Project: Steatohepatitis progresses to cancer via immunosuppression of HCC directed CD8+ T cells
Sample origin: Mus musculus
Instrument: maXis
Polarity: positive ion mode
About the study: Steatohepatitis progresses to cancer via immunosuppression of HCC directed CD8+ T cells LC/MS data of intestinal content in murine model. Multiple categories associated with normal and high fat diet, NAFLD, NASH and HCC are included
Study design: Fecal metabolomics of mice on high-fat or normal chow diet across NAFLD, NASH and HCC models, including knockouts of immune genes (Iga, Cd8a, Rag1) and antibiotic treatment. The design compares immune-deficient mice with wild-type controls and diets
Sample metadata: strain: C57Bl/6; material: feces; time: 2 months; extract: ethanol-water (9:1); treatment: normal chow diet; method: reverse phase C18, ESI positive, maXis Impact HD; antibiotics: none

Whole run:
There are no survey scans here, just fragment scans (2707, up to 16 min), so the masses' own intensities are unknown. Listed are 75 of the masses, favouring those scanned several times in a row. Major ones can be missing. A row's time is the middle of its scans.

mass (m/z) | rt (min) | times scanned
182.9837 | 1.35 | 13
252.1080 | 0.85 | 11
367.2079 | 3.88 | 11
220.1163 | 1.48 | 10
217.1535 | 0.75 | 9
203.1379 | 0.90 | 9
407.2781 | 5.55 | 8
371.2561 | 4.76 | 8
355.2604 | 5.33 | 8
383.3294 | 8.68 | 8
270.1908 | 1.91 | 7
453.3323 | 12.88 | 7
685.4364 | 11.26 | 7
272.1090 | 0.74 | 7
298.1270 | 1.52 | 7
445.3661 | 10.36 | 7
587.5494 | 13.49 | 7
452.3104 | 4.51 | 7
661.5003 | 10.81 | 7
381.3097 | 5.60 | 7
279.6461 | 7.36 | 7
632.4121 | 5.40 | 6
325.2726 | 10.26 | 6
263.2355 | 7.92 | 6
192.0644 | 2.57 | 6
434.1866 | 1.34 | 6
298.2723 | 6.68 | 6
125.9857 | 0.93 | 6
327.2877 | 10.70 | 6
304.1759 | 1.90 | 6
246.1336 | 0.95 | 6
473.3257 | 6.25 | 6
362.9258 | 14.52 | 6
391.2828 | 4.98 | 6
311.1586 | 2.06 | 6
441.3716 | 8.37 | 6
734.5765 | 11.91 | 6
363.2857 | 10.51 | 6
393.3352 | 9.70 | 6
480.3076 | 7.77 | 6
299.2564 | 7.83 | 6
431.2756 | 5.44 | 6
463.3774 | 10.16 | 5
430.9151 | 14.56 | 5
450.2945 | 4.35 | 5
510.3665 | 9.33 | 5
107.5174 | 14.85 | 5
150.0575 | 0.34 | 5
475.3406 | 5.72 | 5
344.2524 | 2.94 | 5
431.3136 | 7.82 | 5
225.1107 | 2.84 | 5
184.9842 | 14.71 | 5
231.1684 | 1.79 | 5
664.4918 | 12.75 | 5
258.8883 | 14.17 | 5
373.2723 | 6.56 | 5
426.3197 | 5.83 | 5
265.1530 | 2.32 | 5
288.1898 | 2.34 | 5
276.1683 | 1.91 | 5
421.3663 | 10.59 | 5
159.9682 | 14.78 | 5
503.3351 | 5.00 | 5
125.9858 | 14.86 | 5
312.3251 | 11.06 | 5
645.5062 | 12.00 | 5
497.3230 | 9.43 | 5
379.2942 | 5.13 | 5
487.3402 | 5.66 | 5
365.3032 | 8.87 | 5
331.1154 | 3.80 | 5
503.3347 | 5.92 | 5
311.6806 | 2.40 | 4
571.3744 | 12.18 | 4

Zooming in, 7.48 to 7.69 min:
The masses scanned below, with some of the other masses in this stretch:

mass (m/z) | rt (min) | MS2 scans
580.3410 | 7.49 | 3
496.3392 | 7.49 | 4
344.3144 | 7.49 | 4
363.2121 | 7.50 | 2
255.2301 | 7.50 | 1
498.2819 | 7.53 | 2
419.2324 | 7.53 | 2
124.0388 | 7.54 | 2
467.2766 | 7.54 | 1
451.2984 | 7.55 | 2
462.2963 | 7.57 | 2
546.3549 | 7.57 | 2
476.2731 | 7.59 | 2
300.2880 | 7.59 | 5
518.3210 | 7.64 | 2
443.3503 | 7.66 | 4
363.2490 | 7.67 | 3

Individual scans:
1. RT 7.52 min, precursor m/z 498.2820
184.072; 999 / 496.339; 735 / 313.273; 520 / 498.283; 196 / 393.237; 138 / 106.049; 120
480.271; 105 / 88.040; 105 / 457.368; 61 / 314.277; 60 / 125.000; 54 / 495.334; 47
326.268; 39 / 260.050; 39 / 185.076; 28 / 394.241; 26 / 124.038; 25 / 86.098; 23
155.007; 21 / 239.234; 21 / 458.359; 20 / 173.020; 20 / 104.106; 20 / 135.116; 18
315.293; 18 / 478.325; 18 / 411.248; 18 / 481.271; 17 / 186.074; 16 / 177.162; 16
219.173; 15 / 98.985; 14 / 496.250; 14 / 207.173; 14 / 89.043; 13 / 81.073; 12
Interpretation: A weak lead: LPS 16:0, C22H44NO9P, [M+H]+.
Peak assignments:
88.040 C3H6NO2+
106.049 C3H8NO3+
125.000 C2H6O4P+
184.072 C5H15NO4P+
313.273 C19H37O3+
393.237 C19H38O6P+
480.271 C22H43NO8P+ (loss of H2O)
498.283 precursor

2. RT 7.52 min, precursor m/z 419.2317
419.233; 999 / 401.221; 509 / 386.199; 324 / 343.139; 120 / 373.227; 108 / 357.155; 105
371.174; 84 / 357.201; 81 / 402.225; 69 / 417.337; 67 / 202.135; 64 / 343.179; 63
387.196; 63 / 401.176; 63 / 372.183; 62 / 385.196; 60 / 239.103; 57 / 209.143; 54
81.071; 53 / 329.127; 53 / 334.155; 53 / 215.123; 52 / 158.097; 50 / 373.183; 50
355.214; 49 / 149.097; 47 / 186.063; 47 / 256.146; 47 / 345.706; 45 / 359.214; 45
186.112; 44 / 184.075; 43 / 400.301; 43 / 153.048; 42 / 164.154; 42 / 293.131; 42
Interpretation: Best ion formula, uncertain: C26H31N2O3+.
Peak assignments:
81.071 C6H9+
149.097 C10H13O+
186.112 C9H16NO3+
293.131 C23H17+
343.179 C23H23N2O+ (loss of C3H8O2)
355.214 C25H27N2+ (loss of CH2O2 + H2O)
371.174 C24H23N2O2+
373.227 C25H29N2O+ (loss of CH2O2)
401.221 C26H29N2O2+ (loss of H2O)
419.233 precursor

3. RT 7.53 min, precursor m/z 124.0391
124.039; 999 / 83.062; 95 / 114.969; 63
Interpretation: Ion formula C6H6NO2+; adduct and structure open. A better scan would help confirm this.

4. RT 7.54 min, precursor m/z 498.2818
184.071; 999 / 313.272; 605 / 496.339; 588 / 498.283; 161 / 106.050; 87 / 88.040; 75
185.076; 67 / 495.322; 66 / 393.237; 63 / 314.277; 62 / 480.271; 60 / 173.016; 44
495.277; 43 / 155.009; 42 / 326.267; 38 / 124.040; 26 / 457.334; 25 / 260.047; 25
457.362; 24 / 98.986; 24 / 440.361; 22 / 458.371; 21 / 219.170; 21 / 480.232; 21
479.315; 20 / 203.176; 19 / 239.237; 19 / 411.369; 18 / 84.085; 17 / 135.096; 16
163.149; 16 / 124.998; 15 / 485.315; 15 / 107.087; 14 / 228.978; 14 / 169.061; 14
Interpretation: Ion formula C22H45NO9P+; adduct and structure open. Class: Glycerophospholipids.
Peak assignments:
88.040 C3H6NO2+
106.050 C3H8NO3+
155.009 C3H8O5P+
313.272 C19H37O3+
393.237 C19H38O6P+
480.271 C22H43NO8P+ (loss of H2O)
498.283 precursor

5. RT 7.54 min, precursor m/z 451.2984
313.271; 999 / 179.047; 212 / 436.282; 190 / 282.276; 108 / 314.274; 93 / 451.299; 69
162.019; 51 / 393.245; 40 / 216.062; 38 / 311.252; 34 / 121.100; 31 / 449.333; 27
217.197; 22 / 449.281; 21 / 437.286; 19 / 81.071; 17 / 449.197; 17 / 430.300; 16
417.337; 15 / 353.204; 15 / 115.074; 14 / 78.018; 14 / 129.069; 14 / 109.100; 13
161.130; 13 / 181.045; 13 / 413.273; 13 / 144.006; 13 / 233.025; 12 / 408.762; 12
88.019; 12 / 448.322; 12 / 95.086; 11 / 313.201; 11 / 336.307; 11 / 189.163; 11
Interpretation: Best ion formula, uncertain: C22H45NO6P+. The selected precursor is its M+1 isotope peak.

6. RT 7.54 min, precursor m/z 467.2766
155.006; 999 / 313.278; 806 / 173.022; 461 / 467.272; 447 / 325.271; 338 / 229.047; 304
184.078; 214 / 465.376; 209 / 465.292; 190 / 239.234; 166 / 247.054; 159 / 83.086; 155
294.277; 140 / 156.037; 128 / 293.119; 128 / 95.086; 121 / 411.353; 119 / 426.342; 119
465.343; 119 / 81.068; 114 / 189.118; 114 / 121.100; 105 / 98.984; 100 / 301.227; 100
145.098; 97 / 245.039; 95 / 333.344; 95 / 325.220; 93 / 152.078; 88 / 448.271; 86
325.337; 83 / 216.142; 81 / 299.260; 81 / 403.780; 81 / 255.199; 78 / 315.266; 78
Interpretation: Best ion formula, uncertain: C22H44O8P+. A better scan would help confirm this.

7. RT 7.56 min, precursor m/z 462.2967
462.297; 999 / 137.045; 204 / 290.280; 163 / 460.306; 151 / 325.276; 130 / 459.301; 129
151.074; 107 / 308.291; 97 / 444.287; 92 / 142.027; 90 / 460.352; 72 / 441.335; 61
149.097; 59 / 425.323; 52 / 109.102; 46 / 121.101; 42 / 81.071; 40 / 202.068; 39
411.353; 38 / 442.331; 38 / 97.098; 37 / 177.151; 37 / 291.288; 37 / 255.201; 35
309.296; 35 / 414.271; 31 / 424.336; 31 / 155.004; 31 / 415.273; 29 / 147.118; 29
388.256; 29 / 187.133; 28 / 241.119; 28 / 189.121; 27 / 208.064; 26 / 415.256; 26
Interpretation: Best ion formula, uncertain: C23H45NO6P+. A better scan would help confirm this.

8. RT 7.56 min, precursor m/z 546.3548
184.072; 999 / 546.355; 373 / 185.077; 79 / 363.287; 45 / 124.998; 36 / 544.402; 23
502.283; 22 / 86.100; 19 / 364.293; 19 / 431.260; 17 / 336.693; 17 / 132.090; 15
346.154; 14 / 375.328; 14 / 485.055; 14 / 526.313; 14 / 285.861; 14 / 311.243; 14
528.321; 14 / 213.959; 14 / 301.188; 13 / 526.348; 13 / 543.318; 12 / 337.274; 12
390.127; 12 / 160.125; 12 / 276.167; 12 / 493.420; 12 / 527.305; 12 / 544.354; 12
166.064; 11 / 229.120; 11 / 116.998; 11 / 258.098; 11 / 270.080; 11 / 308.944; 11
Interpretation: Likely formula C28H52NO7P ([M+H]+, ion C28H53NO7P+). Class: Glycerophospholipids.
Peak assignments:
184.072 C5H15NO4P+
363.287 C23H39O3+
546.355 precursor

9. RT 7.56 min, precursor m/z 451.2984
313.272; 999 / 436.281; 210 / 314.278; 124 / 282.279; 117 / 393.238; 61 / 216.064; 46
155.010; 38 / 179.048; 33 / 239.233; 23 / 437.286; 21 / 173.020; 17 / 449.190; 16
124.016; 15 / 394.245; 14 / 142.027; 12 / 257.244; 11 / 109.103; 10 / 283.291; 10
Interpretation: Best ion formula, uncertain: C22H45NO6P+. The selected precursor is its M+1 isotope peak.

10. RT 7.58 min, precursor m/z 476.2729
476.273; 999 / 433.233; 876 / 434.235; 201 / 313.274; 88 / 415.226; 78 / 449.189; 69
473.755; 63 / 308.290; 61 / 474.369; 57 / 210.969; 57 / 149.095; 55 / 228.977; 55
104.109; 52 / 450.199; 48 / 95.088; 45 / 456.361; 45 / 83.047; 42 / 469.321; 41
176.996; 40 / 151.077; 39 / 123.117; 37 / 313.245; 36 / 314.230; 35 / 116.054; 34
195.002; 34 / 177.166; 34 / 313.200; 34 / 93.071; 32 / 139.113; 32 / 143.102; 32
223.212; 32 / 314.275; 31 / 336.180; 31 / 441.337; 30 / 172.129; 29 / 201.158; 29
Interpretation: A weak lead: LPE 16:0, C21H44NO7P, [M+Na]+.
Peak assignments:
83.047 C3H8NaO+
123.117 C9H15+
149.095 C10H13O+
308.290 C18H39NNaO+
313.274 C19H37O3+
433.233 C19H39NaO7P+ (loss of C2H5N)
476.273 precursor

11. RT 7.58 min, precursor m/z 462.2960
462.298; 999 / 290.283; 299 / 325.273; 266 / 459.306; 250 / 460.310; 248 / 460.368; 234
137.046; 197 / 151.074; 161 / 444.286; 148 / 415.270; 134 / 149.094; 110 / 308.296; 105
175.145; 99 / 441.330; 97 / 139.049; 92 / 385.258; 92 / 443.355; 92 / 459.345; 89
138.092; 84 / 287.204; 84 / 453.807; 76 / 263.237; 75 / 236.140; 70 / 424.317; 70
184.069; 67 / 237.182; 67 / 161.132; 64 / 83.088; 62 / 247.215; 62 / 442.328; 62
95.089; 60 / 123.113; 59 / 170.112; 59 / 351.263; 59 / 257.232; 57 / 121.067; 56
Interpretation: Best ion formula, uncertain: C23H45NO6P+. A better scan would help confirm this.

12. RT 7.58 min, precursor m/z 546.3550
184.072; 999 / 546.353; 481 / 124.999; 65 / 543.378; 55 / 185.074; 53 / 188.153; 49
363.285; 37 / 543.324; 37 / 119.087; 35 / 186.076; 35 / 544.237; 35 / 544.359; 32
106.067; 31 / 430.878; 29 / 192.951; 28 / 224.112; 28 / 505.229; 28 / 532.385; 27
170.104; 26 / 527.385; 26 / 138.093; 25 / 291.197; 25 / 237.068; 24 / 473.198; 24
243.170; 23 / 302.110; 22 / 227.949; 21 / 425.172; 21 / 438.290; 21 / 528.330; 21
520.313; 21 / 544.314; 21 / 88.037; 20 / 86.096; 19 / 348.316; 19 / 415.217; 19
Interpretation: A weak lead: LPC 20:3, C28H52NO7P, [M+H]+.
Peak assignments:
124.999 C2H6O4P+
184.072 C5H15NO4P+
546.353 precursor

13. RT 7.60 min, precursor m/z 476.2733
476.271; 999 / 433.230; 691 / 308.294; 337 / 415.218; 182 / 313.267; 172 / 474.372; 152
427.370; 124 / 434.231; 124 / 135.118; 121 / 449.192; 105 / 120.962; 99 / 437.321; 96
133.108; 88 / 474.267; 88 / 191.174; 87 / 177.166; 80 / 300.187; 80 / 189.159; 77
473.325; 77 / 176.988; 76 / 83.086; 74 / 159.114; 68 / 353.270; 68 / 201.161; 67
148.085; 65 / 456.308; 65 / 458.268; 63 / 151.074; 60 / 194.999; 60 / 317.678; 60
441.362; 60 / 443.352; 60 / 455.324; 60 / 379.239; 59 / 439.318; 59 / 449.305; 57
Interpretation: Probably LPE 16:0, C21H44NO7P, as [M+Na]+.
Peak assignments:
83.086 C6H11+
415.218 C19H37NaO6P+ (loss of C2H7NO)
433.230 C19H39NaO7P+ (loss of C2H5N)
476.271 precursor

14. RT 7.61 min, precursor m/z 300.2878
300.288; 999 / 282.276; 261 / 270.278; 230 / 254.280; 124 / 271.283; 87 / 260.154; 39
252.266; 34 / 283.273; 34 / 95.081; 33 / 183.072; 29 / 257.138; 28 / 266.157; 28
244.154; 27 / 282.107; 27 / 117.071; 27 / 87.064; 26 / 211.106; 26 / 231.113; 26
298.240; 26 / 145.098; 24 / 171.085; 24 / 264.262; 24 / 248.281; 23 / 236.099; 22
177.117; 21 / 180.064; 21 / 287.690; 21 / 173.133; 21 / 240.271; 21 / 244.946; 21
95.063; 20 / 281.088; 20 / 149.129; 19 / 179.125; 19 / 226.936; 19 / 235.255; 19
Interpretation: Ion formula C18H38NO2+; adduct and structure open.
Peak assignments:
252.266 C17H34N+ (loss of CH4O2)
270.278 C17H36NO+ (loss of CH2O)
282.276 C18H36NO+ (loss of H2O)
300.288 precursor

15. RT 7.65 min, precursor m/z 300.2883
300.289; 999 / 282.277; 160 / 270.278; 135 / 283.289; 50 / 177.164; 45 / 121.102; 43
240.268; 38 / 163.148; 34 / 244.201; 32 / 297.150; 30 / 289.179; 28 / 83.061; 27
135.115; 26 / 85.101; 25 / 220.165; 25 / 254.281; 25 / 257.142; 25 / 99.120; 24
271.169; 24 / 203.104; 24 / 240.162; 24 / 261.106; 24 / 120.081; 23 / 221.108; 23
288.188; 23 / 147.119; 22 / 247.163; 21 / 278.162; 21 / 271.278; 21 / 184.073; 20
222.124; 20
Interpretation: Ion formula C18H38NO2+; adduct and structure open.

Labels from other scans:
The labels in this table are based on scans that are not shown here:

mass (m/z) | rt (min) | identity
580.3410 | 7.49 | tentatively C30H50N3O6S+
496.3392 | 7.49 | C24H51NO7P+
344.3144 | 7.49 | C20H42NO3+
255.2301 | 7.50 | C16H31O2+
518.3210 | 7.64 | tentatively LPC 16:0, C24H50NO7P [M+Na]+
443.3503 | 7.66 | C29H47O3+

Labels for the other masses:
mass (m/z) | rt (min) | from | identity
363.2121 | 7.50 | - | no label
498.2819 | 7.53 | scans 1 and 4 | tentatively LPS 16:0, C22H44NO9P [M+H]+
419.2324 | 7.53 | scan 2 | tentatively C26H31N2O3+
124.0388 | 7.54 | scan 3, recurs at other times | probably C6H6NO2+ (perhaps background, or a peak's tail)
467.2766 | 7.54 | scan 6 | tentatively C22H44O8P+
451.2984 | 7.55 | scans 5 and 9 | perhaps an isotope peak of C22H45NO6P+
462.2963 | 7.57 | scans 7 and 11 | tentatively C23H45NO6P+
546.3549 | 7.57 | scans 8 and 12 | tentatively LPC 20:3, C28H52NO7P [M+H]+
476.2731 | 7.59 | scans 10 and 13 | likely LPE 16:0, C21H44NO7P [M+Na]+
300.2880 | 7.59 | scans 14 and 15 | C18H38NO2+
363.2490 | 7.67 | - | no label